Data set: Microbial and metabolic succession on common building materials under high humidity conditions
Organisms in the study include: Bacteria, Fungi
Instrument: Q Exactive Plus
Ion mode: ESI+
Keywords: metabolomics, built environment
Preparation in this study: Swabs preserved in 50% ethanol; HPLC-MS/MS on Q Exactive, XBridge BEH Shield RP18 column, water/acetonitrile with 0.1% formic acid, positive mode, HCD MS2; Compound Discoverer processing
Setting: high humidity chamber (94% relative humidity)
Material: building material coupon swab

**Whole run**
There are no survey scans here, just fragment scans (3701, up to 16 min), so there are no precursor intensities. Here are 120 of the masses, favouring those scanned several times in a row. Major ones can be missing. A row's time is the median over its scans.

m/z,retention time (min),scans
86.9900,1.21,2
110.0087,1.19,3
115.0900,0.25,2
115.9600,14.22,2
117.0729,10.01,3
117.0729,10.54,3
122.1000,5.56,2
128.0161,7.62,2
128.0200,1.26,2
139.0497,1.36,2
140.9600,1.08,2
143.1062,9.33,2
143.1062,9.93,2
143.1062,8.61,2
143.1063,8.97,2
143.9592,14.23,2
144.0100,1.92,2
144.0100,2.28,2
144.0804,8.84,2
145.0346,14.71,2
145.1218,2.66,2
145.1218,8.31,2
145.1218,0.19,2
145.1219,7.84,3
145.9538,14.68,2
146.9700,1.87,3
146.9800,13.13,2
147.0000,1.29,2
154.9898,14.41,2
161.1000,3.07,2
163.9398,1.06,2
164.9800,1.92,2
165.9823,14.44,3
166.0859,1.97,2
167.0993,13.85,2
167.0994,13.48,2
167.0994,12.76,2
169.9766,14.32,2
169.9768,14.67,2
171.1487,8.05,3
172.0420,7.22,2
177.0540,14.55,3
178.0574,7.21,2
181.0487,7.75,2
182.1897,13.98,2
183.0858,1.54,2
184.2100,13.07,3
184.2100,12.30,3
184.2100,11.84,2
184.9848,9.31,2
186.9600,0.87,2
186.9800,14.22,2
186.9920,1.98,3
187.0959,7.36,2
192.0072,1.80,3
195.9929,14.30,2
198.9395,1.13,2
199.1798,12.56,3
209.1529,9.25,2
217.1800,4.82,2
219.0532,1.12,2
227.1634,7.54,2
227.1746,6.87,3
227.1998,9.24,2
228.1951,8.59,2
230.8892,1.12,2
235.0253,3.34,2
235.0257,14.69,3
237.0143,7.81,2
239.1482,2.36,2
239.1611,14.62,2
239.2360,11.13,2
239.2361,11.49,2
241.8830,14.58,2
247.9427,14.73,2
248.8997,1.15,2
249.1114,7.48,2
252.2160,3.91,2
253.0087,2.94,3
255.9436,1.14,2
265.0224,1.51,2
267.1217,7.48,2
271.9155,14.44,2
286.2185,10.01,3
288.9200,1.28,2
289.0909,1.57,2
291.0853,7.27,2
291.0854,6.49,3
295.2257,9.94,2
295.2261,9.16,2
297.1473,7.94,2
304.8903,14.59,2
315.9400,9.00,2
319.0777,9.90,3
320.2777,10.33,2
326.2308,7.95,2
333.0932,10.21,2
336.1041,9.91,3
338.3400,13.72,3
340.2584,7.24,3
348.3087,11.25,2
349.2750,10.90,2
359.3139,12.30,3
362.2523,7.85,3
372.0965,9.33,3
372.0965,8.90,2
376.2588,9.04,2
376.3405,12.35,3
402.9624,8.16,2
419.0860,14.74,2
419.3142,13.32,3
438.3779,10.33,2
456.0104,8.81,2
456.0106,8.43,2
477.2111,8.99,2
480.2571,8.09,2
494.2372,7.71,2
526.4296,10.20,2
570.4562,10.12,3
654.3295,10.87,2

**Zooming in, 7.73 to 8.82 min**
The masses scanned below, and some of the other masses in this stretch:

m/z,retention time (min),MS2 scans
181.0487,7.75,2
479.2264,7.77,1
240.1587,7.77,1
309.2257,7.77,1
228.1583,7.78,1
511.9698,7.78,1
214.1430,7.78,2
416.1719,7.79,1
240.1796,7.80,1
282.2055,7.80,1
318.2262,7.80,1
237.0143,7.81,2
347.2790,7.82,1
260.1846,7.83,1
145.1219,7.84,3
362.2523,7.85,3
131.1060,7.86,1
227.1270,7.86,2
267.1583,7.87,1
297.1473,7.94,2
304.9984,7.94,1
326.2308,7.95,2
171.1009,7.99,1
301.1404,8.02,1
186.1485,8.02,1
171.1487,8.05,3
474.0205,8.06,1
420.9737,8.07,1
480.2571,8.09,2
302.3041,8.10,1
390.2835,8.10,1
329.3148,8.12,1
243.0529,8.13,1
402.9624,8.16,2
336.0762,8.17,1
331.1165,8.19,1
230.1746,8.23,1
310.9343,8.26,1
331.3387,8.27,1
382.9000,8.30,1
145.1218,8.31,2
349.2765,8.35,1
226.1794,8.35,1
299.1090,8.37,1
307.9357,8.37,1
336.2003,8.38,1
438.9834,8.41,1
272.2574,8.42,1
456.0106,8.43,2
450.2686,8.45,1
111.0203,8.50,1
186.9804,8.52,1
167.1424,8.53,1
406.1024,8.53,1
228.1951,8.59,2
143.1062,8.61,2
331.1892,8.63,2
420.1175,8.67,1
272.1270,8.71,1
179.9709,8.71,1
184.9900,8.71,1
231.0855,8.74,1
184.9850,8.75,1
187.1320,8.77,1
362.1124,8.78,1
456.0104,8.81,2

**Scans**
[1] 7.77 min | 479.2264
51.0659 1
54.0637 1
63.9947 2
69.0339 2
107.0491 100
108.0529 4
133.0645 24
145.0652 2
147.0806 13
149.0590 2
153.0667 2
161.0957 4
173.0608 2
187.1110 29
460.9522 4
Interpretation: Tentatively OCC1OC(OC(CCc2ccc(O)cc2)CC(O)CCc2ccc(O)cc2)C(O)C(O)C1O or a related isomer (C25H34O9, [M+H]+). Estimated probability 0.61.
Fragment ions: 187.1110 = C13H15O+; 161.0957 = C11H13O+; 147.0806 = C10H11O+; 133.0645 = C9H9O+; 107.0491 = C7H7O+

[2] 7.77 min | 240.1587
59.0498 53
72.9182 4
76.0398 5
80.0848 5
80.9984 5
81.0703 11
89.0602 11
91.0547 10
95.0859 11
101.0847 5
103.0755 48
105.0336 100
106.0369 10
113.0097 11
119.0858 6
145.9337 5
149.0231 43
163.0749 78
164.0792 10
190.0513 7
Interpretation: Best ion formula, uncertain: C13H22NO3+. Estimated probability 0.90.
Fragment ions: 163.0749 = C10H11O2+; 119.0858 = C9H11+; 105.0336 = C7H5O+; 103.0755 = C5H11O2+; 95.0859 = C7H11+; 91.0547 = C7H7+; 81.0703 = C6H9+; 76.0398 = C2H6NO2+; 59.0498 = C3H7O+

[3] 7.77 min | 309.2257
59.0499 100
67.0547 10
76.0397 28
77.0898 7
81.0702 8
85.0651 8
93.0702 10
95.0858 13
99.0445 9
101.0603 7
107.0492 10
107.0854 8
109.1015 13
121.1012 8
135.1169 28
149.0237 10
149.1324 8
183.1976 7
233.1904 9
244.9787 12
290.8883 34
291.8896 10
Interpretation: C15H33O6+; most likely C15H32O6 as [M+H]+. No structure assigned. A better scan would help confirm this. Estimated probability 0.85.
Fragment ions: 149.1324 = C11H17+; 135.1169 = C10H15+; 121.1012 = C9H13+; 109.1015 = C8H13+; 107.0854 = C8H11+; 107.0492 = C7H7O+; 101.0603 = C5H9O2+; 99.0445 = C5H7O2+; 95.0858 = C7H11+; 93.0702 = C7H9+; 85.0651 = C5H9O+; 81.0702 = C6H9+; 67.0547 = C5H7+; 59.0499 = C3H7O+
Candidates for C15H32O6 [M+H]+, with the chance of each: PPG (5), CC(O)COC(C)COC(C)COC(C)COC(C)CO: 0.29; 1,2,3-Tris((1-ethoxy)ethoxy)propane, CCOC(C)OCC(COC(C)OCC)OC(C)OCC: 0.05; none of these: 0.66

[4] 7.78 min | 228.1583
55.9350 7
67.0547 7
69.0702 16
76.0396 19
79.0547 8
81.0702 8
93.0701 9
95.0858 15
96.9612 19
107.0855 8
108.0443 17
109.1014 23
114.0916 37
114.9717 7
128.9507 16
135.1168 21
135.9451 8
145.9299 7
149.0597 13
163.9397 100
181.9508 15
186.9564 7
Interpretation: C12H22NO3+; most likely C12H21NO3 as [M+H]+. No structure assigned.

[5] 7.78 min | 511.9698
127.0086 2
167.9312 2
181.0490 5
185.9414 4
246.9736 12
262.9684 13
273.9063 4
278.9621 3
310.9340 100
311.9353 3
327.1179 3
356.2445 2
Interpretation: Reads as inorganic or metal-containing ion. Estimated probability 0.80.

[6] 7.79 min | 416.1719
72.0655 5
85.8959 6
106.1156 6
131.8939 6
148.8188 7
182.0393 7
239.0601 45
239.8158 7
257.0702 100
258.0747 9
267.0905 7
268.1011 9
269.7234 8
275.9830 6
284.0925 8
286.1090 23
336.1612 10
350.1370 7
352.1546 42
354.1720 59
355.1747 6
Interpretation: Mass differences fit CH2O2 + H2O to 352.1546. Formula candidates: C19H30NO7S+ 0.30.

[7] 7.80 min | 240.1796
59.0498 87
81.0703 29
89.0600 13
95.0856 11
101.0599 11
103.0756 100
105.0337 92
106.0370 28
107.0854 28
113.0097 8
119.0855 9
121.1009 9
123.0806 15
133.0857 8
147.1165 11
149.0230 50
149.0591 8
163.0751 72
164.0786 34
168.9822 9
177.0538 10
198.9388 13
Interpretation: Likely Tetraglyme, COCCOCCOCCOCCOC (C10H22O5, [M+NH4]+).

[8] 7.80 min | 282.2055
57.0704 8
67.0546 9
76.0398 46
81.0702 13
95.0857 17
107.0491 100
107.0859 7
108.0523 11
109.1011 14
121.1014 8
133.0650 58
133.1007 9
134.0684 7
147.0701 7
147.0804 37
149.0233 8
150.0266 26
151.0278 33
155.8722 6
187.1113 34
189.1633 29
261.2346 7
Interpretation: C16H28NO3+; most likely C16H27NO3 as [M+H]+. No structure assigned. Estimated probability 0.70.
Fragment ions: 189.1633 = C14H21+ loss of C2H7NO3; 187.1113 = C13H15O+; 147.0804 = C10H11O+; 133.1007 = C10H13+; 133.0650 = C9H9O+; 121.1014 = C9H13+; 109.1011 = C8H13+; 107.0859 = C8H11+; 107.0491 = C7H7O+; 95.0857 = C7H11+; 81.0702 = C6H9+; 76.0398 = C2H6NO2+; 67.0546 = C5H7+; 57.0704 = C4H9+

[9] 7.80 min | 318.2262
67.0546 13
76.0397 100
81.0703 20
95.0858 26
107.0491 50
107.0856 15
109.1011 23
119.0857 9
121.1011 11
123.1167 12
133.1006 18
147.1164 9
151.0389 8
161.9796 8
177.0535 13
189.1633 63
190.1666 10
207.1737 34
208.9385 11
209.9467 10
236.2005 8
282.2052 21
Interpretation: C16H32NO5+; most likely C16H31NO5 as [M+H]+. No structure assigned. Estimated probability 0.94.
Fragment ions: 282.2052 = C16H28NO3+ loss of 2 H2O; 236.2005 = C15H26NO+; 207.1737 = C14H23O+; 189.1633 = C14H21+; 151.0389 = C8H7O3+; 147.1164 = C11H15+; 133.1006 = C10H13+; 123.1167 = C9H15+; 121.1011 = C9H13+; 119.0857 = C9H11+; 109.1011 = C8H13+; 107.0856 = C8H11+; 107.0491 = C7H7O+; 95.0858 = C7H11+; 81.0703 = C6H9+; 76.0397 = C2H6NO2+; 67.0546 = C5H7+

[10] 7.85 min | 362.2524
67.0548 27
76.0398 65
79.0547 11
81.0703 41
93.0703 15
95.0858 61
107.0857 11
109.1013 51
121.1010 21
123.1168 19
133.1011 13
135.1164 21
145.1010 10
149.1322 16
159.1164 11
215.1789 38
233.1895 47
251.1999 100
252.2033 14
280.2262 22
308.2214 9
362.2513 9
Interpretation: C18H36NO6+; most likely C18H35NO6 as [M+H]+. No structure assigned. Estimated probability 0.98.
Fragment ions: 362.2513 = precursor; 308.2214 = C18H30NO3+ loss of 3 H2O; 280.2262 = C17H30NO2+; 251.1999 = C16H27O2+; 233.1895 = C16H25O+; 215.1789 = C16H23+; 159.1164 = C12H15+; 149.1322 = C11H17+; 145.1010 = C11H13+; 135.1164 = C10H15+; 133.1011 = C10H13+; 123.1168 = C9H15+; 121.1010 = C9H13+; 109.1013 = C8H13+; 107.0857 = C8H11+; 95.0858 = C7H11+; 93.0703 = C7H9+; 81.0703 = C6H9+; 79.0547 = C6H7+; 76.0398 = C2H6NO2+; 67.0548 = C5H7+
Candidates for C18H35NO6 [M+H]+, with the chance of each: O=C(O)CNC(=O)CCCCCCCC(O)C(O)CCCCCCO (in silico): 0.16; none of these: 0.84

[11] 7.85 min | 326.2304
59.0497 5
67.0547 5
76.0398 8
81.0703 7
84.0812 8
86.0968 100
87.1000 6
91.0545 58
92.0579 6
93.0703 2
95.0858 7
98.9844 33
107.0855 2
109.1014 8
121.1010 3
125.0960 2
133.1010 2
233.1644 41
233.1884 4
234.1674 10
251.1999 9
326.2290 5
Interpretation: Best ion formula, uncertain: C18H32NO4+. A better scan would help confirm this. Estimated probability 0.76.
Fragment ions: 326.2290 = precursor; 251.1999 = C16H27O2+ loss of C2H5NO2; 109.1014 = C8H13+; 95.0858 = C7H11+; 91.0545 = C7H7+; 86.0968 = C5H12N+; 84.0812 = C5H10N+; 81.0703 = C6H9+; 76.0398 = C2H6NO2+; 67.0547 = C5H7+; 59.0497 = C3H7O+

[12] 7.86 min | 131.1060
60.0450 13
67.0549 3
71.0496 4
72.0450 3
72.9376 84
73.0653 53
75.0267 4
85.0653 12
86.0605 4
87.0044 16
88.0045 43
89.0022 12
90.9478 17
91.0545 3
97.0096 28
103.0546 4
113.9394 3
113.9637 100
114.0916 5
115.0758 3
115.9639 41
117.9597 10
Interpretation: C7H15O2+; most likely C7H14O2 as [M+H]+. No structure assigned. Much of the strong signal is not assigned to this ion.

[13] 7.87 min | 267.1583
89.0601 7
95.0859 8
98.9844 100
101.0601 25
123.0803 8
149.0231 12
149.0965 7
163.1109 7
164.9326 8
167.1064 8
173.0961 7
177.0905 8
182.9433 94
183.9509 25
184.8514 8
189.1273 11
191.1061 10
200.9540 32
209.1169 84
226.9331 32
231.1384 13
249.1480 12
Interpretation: C15H23O4+; most likely C15H22O4 as [M+H]+. No structure assigned. Much of the strong signal is not assigned to this ion.

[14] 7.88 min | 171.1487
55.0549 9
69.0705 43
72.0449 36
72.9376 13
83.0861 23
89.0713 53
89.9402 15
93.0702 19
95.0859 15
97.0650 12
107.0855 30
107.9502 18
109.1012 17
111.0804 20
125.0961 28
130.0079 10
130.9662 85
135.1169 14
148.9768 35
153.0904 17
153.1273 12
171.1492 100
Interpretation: Ion formula C9H19N2O+; adduct and structure open. Estimated probability 0.96.
Fragment ions: 171.1492 = precursor; 125.0961 = C8H13O+ loss of CH6N2; 111.0804 = C7H11O+ loss of C2H8N2; 109.1012 = C8H13+ loss of CH6N2O; 107.0855 = C8H11+; 97.0650 = C6H9O+ loss of C3H10N2; 95.0859 = C7H11+ loss of C2H8N2O; 93.0702 = C7H9+; 89.0713 = C3H9N2O+ loss of C6H10; 83.0861 = C6H11+ loss of C3H8N2O; 72.0449 = C3H6NO+ loss of C6H13N; 69.0705 = C5H9+; 55.0549 = C4H7+

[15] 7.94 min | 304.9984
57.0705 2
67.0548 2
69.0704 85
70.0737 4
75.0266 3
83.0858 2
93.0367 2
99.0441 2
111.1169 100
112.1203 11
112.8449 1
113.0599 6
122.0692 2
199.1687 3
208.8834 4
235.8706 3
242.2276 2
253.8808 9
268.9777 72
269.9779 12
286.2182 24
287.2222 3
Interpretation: Mass differences fit 2 H2O to 268.9777. By mass alone: 69.0704 C5H9+.

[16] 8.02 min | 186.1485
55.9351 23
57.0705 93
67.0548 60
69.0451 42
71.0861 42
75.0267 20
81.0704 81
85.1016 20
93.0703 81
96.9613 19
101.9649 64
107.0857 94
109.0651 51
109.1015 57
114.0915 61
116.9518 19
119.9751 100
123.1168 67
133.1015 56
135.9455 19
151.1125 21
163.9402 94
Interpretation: Ion formula C10H20NO2+; adduct and structure open. Estimated probability 0.91.
Fragment ions: 151.1125 = C10H15O+ loss of H2O + NH3; 133.1015 = C10H13+ loss of 2 H2O + NH3; 123.1168 = C9H15+ loss of CH5NO2; 109.1015 = C8H13+ loss of C2H7NO2; 109.0651 = C7H9O+; 107.0857 = C8H11+; 93.0703 = C7H9+; 85.1016 = C6H13+; 81.0704 = C6H9+; 71.0861 = C5H11+; 67.0548 = C5H7+; 57.0705 = C4H9+

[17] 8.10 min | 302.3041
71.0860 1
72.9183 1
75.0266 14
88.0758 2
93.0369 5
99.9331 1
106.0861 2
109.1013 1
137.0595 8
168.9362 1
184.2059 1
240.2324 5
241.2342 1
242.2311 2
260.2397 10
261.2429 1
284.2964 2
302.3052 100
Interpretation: Best ion formula, uncertain: C18H40NO2+.

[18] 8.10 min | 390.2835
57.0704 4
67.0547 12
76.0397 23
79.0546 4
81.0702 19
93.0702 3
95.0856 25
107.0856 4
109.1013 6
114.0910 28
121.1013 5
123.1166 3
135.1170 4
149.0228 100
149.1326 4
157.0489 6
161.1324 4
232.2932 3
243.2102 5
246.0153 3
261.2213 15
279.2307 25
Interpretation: By mass alone: 109.1013 C8H13+, 95.0856 C7H11+, 81.0702 C6H9+, 76.0397 C2H6NO2+, 67.0547 C5H7+.

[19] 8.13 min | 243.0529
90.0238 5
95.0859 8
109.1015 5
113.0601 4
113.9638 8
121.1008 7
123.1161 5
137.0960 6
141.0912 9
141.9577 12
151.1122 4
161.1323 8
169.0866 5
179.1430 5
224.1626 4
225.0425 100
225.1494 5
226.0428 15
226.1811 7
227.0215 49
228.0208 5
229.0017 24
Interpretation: Mass differences fit H2O to 225.0425. By mass alone: 95.0859 C7H11+.

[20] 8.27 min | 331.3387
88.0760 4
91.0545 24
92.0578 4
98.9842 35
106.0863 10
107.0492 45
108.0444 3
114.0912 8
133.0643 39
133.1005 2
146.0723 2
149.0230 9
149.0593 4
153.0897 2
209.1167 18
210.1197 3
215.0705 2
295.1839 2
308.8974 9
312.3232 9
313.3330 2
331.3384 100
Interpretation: Best ion formula, uncertain: C20H44NO2+. The selected precursor is its M+1 isotope peak.

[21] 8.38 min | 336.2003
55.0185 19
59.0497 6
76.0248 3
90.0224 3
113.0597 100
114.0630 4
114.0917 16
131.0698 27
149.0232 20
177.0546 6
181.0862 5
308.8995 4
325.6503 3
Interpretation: Formula candidates: C15H30NO7+ 0.72. Under C15H30NO7+: assigned product ions: 181.0862 C10H13O3+, 177.0546 C10H9O3+, 149.0232 C8H5O3+, 131.0698 C6H11O3+, 113.0597 C6H9O2+, 59.0497 C3H7O+, 55.0185 C3H3O+.

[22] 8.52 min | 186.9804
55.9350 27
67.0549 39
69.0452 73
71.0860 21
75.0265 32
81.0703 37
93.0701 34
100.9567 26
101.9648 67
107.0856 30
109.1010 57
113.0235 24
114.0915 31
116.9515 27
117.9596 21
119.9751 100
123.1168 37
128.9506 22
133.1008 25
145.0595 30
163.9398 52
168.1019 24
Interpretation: No annotation.

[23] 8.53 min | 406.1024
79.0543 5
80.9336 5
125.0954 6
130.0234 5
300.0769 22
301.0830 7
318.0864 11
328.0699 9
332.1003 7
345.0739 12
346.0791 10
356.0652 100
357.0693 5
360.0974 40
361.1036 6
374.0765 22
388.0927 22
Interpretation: C21H16N3O6+; most likely C21H15N3O6 as [M+H]+. No structure assigned. Estimated probability 0.90.
Fragment ions: 388.0927 = C21H14N3O5+ loss of H2O; 374.0765 = C20H12N3O5+ loss of CH4O; 360.0974 = C20H14N3O4+ loss of CH2O2; 346.0791 = C19H12N3O4+ loss of C2H4O2; 328.0699 = C19H10N3O3+ loss of C2H6O3; 318.0864 = C18H12N3O3+ loss of C3H4O3; 300.0769 = C18H10N3O2+; 130.0234 = C3H4N3O3+; 79.0543 = C6H7+

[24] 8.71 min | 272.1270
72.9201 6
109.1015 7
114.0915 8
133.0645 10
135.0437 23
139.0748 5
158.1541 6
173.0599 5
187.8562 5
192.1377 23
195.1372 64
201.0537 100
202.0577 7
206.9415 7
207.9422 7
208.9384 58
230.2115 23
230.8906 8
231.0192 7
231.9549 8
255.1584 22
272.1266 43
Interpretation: Best ion formula, uncertain: C16H18NO3+.

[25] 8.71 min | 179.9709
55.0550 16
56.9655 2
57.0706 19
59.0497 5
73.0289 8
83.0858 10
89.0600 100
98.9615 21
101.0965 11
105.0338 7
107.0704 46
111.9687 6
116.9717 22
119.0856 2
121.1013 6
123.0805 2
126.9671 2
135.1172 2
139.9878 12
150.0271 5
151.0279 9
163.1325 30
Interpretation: No confident match or formula.

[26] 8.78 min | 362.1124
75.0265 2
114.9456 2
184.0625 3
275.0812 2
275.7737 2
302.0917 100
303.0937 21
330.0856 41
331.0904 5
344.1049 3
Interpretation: C20H16N3O4+; most likely C20H15N3O4 as [M+H]+. No structure assigned. Estimated probability 0.96.
Fragment ions: 330.0856 = C19H12N3O3+ loss of CH4O; 302.0917 = C18H12N3O2+ loss of C2H4O2
Candidates for C20H15N3O4 [M+H]+, with the chance of each: COC(=O)Cc1ccccc1Oc1cc(Oc2ccccc2C#N)ncn1: 0.48; none of these: 0.52

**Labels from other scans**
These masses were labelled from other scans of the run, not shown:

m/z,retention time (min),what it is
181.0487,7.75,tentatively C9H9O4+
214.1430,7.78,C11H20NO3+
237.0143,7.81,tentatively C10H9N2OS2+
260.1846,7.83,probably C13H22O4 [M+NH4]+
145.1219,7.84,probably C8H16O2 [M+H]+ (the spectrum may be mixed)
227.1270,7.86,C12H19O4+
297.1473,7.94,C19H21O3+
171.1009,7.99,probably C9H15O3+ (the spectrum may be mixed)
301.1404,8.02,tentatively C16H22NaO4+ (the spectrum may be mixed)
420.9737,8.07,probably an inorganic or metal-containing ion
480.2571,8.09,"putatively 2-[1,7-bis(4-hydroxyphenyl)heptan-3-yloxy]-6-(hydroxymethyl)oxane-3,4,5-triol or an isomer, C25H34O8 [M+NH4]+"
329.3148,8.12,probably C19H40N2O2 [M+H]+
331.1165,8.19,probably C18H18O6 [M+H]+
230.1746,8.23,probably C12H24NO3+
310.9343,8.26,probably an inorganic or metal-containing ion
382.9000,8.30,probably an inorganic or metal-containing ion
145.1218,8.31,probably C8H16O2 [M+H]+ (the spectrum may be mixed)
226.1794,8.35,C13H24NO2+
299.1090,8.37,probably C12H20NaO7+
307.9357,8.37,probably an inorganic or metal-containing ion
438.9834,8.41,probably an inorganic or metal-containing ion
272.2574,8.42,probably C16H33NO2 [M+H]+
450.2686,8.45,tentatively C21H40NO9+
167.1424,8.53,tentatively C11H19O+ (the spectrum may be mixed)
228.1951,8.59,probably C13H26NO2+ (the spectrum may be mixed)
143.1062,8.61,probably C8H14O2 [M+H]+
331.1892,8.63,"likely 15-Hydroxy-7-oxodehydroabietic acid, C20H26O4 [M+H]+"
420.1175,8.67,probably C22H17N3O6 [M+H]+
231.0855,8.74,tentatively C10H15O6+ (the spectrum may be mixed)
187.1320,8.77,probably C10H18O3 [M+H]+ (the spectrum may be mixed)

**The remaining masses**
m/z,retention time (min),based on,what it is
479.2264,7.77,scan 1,"tentatively OCC1OC(OC(CCc2ccc(O)cc2)CC(O)CCc2ccc(O)cc2)C(O)C(O)C1O or an isomer, C25H34O9 [M+H]+"
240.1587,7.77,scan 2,tentatively C13H22NO3+
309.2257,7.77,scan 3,probably C15H32O6 [M+H]+
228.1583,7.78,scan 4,probably C12H21NO3 [M+H]+
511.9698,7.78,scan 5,probably an inorganic or metal-containing ion
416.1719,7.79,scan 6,unknown
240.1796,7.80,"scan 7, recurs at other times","likely Tetraglyme, C10H22O5 [M+NH4]+, usually a lab contaminant (perhaps background, or a peak's tail)"
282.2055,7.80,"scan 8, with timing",probably [M+H-2H2O]+ of the molecule that gives 318.2262 (C16H31NO5)
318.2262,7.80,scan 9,probably C16H31NO5 [M+H]+
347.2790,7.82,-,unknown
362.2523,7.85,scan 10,probably C18H35NO6 [M+H]+
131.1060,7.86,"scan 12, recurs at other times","probably C7H14O2 [M+H]+ (the spectrum may be mixed) (perhaps background, or a peak's tail)"
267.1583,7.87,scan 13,probably C15H22O4 [M+H]+ (the spectrum may be mixed)
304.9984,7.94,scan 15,unknown
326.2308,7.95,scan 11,tentatively C18H32NO4+
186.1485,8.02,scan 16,C10H20NO2+
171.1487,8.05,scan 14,C9H19N2O+
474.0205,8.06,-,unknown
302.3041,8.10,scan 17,tentatively C18H40NO2+
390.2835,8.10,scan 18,unknown
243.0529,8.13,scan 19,unknown
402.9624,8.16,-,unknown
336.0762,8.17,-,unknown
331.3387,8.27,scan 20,perhaps an isotope peak of C20H44NO2+
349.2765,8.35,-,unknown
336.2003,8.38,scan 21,unknown
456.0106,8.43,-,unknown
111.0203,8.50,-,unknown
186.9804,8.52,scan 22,unknown
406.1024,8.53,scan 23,probably C21H15N3O6 [M+H]+
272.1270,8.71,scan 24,tentatively C16H18NO3+
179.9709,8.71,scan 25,unknown
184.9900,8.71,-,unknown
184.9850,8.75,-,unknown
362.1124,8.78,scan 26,probably C20H15N3O4 [M+H]+
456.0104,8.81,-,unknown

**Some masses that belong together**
- At 7.80 min, 2 masses probably come from one molecule, C16H31NO5: 318.2262 [M+H]+ and 282.2055 [M+H-2H2O]+.